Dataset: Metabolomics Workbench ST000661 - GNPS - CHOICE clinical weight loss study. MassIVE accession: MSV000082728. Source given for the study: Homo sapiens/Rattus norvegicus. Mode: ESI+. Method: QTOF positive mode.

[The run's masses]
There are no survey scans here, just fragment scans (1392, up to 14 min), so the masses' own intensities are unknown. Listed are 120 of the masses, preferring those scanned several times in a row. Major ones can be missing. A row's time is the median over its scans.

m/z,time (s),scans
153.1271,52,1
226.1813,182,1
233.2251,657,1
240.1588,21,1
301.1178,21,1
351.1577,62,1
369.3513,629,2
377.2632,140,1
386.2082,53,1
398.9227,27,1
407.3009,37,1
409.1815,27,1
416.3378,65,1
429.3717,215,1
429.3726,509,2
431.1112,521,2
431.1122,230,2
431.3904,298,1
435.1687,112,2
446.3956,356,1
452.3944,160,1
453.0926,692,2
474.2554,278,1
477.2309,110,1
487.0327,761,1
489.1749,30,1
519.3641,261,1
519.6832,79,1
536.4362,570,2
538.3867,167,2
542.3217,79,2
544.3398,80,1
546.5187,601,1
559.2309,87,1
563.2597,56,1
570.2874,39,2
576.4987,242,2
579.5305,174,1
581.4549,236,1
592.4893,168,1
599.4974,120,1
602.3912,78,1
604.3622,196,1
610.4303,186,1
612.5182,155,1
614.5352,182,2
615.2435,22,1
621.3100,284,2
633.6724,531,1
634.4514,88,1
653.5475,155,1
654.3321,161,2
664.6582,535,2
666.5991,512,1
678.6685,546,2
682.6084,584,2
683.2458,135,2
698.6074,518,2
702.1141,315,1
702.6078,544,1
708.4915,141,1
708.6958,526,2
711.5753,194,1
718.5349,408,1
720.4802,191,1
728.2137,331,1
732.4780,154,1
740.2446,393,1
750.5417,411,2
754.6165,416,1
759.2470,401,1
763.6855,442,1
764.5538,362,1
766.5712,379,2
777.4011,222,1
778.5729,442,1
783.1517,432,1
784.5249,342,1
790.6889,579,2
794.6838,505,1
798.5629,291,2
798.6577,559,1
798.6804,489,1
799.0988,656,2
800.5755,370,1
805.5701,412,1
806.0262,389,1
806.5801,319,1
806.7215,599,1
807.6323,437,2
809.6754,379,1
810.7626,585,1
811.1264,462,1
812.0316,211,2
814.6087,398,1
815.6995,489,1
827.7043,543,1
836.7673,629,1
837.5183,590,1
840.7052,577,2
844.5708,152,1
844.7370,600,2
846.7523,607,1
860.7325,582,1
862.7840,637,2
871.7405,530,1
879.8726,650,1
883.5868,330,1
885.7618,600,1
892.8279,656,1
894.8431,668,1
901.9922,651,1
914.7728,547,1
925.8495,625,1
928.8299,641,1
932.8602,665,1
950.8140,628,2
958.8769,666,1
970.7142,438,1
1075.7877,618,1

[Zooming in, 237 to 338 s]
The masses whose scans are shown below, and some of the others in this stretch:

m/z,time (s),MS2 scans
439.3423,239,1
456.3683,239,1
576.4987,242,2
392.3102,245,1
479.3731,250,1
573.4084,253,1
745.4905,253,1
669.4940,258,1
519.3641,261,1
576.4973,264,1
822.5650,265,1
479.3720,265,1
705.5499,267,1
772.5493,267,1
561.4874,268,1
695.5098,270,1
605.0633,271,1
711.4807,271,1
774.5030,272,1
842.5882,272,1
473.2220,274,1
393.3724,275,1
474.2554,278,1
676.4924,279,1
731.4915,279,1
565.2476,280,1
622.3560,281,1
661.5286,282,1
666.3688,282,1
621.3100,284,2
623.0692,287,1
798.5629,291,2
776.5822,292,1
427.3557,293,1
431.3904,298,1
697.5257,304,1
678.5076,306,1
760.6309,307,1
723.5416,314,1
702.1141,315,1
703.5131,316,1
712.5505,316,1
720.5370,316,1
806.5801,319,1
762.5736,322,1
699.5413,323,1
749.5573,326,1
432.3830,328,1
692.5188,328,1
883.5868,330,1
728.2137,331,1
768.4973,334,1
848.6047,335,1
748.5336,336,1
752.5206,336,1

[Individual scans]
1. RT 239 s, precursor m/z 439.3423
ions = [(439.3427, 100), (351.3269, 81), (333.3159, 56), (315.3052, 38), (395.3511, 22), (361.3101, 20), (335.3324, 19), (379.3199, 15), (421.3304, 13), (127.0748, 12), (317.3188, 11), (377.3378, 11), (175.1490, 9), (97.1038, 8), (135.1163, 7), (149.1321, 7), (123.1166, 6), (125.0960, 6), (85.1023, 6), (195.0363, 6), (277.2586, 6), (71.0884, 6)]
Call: Ion C26H47O5+, likely [M+H]+ of C26H46O5; structure open. (p = 0.92).
Peak formulas, by exact mass: 439.3427 precursor; 421.3304 C26H45O4+ loss of H2O; 395.3511 C25H47O3+ loss of CO2; 379.3199 C24H43O3+ loss of C2H4O2; 361.3101 C24H41O2+ loss of C2H6O3; 351.3269 C23H43O2+ loss of C3H4O3; 335.3324 C23H43O+ loss of C3H4O4; 333.3159 C23H41O+ loss of C3H6O4; 315.3052 C23H39+ loss of C3H8O5; 175.1490 C13H19+; 149.1321 C11H17+; 135.1163 C10H15+; 127.0748 C7H11O2+; 125.0960 C8H13O+; 123.1166 C9H15+
Structure candidates for C26H46O5 [M+H]+, most likely first: CCCCCCCCCCCCCCCCCC=C1CC(CO)(COC(C)=O)OC1=O: 0.46; not listed: 0.54

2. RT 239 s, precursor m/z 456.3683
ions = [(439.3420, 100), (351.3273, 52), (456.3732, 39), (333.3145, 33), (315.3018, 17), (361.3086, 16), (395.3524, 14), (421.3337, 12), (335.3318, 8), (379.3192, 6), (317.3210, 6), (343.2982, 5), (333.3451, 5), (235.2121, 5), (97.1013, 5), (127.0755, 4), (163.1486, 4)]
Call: Elutes with scan 1, and together they fit one molecule, C26H46O5, as [M+H]+ there and [M+NH4]+ here. The ion is then C26H50NO5+.
Peak formulas, by exact mass: 456.3732 precursor; 439.3420 C26H47O5+ loss of NH3; 421.3337 C26H45O4+ loss of H2O + NH3; 395.3524 C25H47O3+ loss of CH3NO2; 379.3192 C24H43O3+ loss of C2H7NO2; 361.3086 C24H41O2+; 351.3273 C23H43O2+ loss of C3H7NO3; 343.2982 C24H39O+; 335.3318 C23H43O+ loss of C3H7NO4; 333.3145 C23H41O+ loss of C3H9NO4; 317.3210 C23H41+ loss of C3H9NO5; 163.1486 C12H19+; 127.0755 C7H11O2+; 97.1013 C7H13+
Structure candidates for C26H46O5 [M+NH4]+, most likely first: CCCCCCCCCCCCCCCCCC=C1CC(CO)(COC(C)=O)OC1=O: 0.46; not listed: 0.54

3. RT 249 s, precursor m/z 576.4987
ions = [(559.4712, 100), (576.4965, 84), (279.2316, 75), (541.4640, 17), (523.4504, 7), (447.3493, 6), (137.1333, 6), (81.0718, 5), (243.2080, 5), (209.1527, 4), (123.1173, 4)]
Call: Ion C36H66NO4+, likely [M+NH4]+ of C36H62O4; structure open. (p = 0.97).
Peak formulas, by exact mass: 576.4965 precursor; 559.4712 C36H63O4+ loss of NH3; 541.4640 C36H61O3+ loss of H2O + NH3; 523.4504 C36H59O2+ loss of 2 H2O + NH3; 447.3493 C28H47O4+ loss of C8H19N; 279.2316 C18H31O2+; 209.1527 C13H21O2+; 137.1333 C10H17+; 123.1173 C9H15+

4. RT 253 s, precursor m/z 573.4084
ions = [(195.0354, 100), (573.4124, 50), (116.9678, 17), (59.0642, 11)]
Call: Tentative composition C33H58NaO6+. This ion alone may not settle the call. Some main peaks are unassigned, so the spectrum may be mixed.

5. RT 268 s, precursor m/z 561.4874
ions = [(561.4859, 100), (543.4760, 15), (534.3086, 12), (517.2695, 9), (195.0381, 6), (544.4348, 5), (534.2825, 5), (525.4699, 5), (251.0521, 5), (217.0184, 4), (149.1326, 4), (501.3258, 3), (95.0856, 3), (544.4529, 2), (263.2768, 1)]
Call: Tentative composition C36H65O4+.

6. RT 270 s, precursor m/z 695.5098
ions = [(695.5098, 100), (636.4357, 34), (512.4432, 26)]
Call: Lipid SM 32:2;O2 (C37H73N2O6P, [M+Na]+); chains and positions are not fixed. (p = 0.95).
Peak formulas, by exact mass: 695.5098 precursor; 636.4357 C34H64NNaO6P+ loss of C3H9N; 512.4432 C32H59NNaO2+ loss of C5H14NO4P

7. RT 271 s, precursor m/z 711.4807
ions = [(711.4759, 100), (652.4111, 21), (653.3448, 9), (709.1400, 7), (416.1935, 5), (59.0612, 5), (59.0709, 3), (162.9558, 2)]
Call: Mass differences fit C3H9N to 652.4111. Fragments with one fitting formula: 59.0612 C2H7N2+.

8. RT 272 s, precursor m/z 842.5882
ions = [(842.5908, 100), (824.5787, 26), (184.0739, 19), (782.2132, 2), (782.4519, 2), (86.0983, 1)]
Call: The ion is C46H85NO10P+. (p = 0.91).
Peak formulas, by exact mass: 842.5908 precursor; 824.5787 C46H83NO9P+ loss of H2O; 184.0739 C5H15NO4P+
Structure candidates for C46H84NO10P [M+H]+, most likely first: CCCCCCCCC=CCCCCCCCCOCC(COP(=O)([O-])OCC[N+](C)(C)C)OC(=O)CCCC=CCC1C2CC(OO2)C1C=CC(O)CCCCC: 0.12; CCCCCCC=CCCCCCCCCC=COC(COC(=O)CCCC=CCC1C(O)CC(O)C1C=CC(O)CCCCC)COP(=O)([O-])OCC[N+](C)(C)C: 0.07; CCCCCCCCC=CCCCCCCC=COC(COC(=O)CCCC=CCC1C(O)CC(O)C1C=CC(O)CCCCC)COP(=O)([O-])OCC[N+](C)(C)C: 0.07; not listed: 0.74

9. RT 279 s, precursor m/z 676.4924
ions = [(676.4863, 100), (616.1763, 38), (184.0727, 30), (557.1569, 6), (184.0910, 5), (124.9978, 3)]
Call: phosphatidylcholine; PC 28:1; C36H70NO8P; [M+H]+. Only the total of carbons and double bonds is known.
Peak formulas, by exact mass: 676.4863 precursor; 184.0727 C5H15NO4P+

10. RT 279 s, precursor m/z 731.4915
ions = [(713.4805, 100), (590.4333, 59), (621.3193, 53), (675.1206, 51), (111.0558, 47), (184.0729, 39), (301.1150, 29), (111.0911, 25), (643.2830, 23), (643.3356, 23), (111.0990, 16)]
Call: Fragments with one fitting formula: 111.0911 C6H11N2+, 111.0558 C5H7N2O+.

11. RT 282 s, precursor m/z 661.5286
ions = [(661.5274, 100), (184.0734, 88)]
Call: Fragments are those of a sphingomyelin. Mass fits SM 31:1;O2, C36H73N2O6P, as [M+H]+. Only the total of carbons and double bonds is known.
Peak formulas, by exact mass: 661.5274 precursor; 184.0734 C5H15NO4P+

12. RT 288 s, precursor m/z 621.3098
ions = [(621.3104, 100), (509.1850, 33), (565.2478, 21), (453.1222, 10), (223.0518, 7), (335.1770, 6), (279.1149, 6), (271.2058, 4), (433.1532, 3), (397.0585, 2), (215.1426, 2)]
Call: Ion C33H51O7P2+, likely [M+H]+ of C33H50O7P2; structure open. (p = 0.94).
Peak formulas, by exact mass: 621.3104 precursor; 565.2478 C29H43O7P2+ loss of C4H8; 509.1850 C25H35O7P2+ loss of C8H16; 453.1222 C21H27O7P2+ loss of C12H24; 433.1532 C19H31O7P2+ loss of C14H20; 397.0585 C17H19O7P2+; 279.1149 C15H20O3P+; 271.2058 C19H27O+; 223.0518 C11H12O3P+; 215.1426 C15H19O+

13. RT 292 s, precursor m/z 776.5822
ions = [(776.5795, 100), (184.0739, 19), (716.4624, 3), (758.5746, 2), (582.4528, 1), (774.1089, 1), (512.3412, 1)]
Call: Tentative composition C42H83NO9P+. A better scan would help confirm this. (p = 0.66).
Peak formulas, by exact mass: 776.5795 precursor; 758.5746 C42H81NO8P+ loss of H2O; 582.4528 C30H65NO7P+ loss of C12H18O2; 184.0739 C5H15NO4P+

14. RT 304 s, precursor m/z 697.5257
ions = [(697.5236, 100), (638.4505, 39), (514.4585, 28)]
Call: Lipid SM 32:1;O2 (C37H75N2O6P, [M+Na]+); chains and positions are not fixed. (p = 0.97).
Peak formulas, by exact mass: 697.5236 precursor; 638.4505 C34H66NNaO6P+ loss of C3H9N; 514.4585 C32H61NNaO2+ loss of C5H14NO4P

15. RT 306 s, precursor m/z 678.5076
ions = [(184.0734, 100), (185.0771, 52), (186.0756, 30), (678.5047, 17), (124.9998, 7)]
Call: Fragments are those of a phosphatidylcholine. Mass fits PC 28:0, C36H72NO8P, as [M+H]+.
Peak formulas, by exact mass: 678.5047 precursor; 184.0734 C5H15NO4P+; 124.9998 C2H6O4P+

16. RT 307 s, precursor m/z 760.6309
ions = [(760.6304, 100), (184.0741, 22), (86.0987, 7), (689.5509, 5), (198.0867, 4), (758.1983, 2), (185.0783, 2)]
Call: The ion is C42H87N3O6P+. (p = 0.95).
Peak formulas, by exact mass: 760.6304 precursor; 198.0867 C8H12N3O3+; 184.0741 C5H15NO4P+

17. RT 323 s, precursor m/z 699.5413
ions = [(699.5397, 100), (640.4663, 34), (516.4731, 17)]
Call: Ion C37H77N2NaO6P+, likely [M+Na]+ of C37H77N2O6P; structure open. (p = 0.96).
Peak formulas, by exact mass: 699.5397 precursor; 640.4663 C34H68NNaO6P+ loss of C3H9N; 516.4731 C32H63NNaO2+ loss of C5H14NO4P

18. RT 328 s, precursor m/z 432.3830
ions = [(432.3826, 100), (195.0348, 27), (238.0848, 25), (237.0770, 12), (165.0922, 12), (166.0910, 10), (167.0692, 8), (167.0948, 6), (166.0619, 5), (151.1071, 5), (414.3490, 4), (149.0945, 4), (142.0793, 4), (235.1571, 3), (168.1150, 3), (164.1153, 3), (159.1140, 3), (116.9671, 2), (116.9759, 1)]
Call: Fragments with one fitting formula: 165.0922 C10H13O2+, 151.1071 C5H15N2O3+.

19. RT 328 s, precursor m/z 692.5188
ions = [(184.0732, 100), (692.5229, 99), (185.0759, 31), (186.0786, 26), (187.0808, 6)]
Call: [M+H]+ of PC 29:0, C37H74NO8P (rule-based lipid annotation). Only the total of carbons and double bonds is known.
Peak formulas, by exact mass: 692.5229 precursor; 184.0732 C5H15NO4P+

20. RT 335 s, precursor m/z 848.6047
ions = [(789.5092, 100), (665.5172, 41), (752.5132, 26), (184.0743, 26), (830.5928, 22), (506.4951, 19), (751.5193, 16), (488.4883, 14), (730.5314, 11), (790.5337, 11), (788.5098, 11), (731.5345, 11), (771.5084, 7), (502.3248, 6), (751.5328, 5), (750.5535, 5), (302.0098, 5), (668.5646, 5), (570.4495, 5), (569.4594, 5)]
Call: Tentative composition C45H86NO13+. (p = 0.52).
Peak formulas, by exact mass: 790.5337 C41H76NO13+ loss of C4H10; 752.5132 C38H74NO13+ loss of C7H12; 751.5328 C43H75O10+; 751.5193 C39H75O13+ loss of C6H11N; 750.5535 C43H76NO9+; 730.5314 C36H76NO13+ loss of C9H10; 668.5646 C43H74NO4+; 665.5172 C36H73O10+ loss of C9H13NO3; 506.4951 C33H64NO2+; 502.3248 C22H48NO11+

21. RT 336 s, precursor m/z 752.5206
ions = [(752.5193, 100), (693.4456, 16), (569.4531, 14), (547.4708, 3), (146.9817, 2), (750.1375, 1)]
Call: Ion C40H76NNaO8P+, likely [M+Na]+ of C40H76NO8P; structure open. (p = 0.98). Likely class: Glycerophospholipids.
Peak formulas, by exact mass: 752.5193 precursor; 693.4456 C37H67NaO8P+ loss of C3H9N; 146.9817 C2H5NaO4P+

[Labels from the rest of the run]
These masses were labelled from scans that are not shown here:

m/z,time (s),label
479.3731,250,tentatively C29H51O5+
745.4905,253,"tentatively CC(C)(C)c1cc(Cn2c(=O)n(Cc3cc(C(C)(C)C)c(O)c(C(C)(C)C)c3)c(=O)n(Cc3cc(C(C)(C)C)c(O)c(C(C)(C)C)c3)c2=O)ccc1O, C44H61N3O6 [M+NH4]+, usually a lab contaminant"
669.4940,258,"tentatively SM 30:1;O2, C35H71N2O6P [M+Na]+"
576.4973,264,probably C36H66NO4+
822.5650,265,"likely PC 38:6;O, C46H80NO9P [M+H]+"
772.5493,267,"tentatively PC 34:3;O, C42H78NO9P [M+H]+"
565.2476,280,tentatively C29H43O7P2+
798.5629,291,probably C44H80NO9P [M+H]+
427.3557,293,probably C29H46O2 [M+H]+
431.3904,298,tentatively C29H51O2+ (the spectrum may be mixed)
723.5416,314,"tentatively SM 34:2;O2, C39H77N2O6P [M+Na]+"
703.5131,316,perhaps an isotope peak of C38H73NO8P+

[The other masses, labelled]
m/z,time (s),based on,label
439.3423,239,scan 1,probably C26H46O5 [M+H]+
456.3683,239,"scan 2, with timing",probably [M+NH4]+ of the molecule that gives 439.3423 (C26H46O5)
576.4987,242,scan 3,probably C36H62O4 [M+NH4]+
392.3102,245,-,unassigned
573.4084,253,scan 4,tentatively C33H58NaO6+ (the spectrum may be mixed)
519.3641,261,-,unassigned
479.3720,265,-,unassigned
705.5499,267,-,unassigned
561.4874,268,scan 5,tentatively C36H65O4+
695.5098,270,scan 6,"SM 32:2;O2, C37H73N2O6P [M+Na]+"
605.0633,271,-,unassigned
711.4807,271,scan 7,unassigned
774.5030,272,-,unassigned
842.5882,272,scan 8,C46H85NO10P+
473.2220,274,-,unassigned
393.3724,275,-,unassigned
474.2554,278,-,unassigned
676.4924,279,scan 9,"PC 28:1, C36H70NO8P [M+H]+"
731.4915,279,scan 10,unassigned
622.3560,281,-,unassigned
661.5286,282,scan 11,"SM 31:1;O2, C36H73N2O6P [M+H]+"
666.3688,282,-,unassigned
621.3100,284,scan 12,probably C33H50O7P2 [M+H]+
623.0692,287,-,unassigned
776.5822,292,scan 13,tentatively C42H83NO9P+
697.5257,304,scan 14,"SM 32:1;O2, C37H75N2O6P [M+Na]+"
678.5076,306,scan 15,"PC 28:0, C36H72NO8P [M+H]+"
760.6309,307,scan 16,C42H87N3O6P+
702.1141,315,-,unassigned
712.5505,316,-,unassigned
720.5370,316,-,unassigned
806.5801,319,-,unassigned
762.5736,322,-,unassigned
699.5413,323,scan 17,probably C37H77N2O6P [M+Na]+
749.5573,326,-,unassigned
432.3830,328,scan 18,unassigned
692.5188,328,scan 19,"PC 29:0, C37H74NO8P [M+H]+"
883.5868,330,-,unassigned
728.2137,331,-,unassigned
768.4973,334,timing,probably [M+K]+ of the molecule that gives 752.5206 (C40H76NO8P)
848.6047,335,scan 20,tentatively C45H86NO13+
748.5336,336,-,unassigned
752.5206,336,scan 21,probably C40H76NO8P [M+Na]+

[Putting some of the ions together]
- At 239 s, 2 masses probably come from one molecule, C26H46O5: 439.3423 [M+H]+ and 456.3683 [M+NH4]+.
- At 336 s, 2 masses probably come from one molecule, C40H76NO8P: 752.5206 [M+Na]+ and 768.4973 [M+K]+.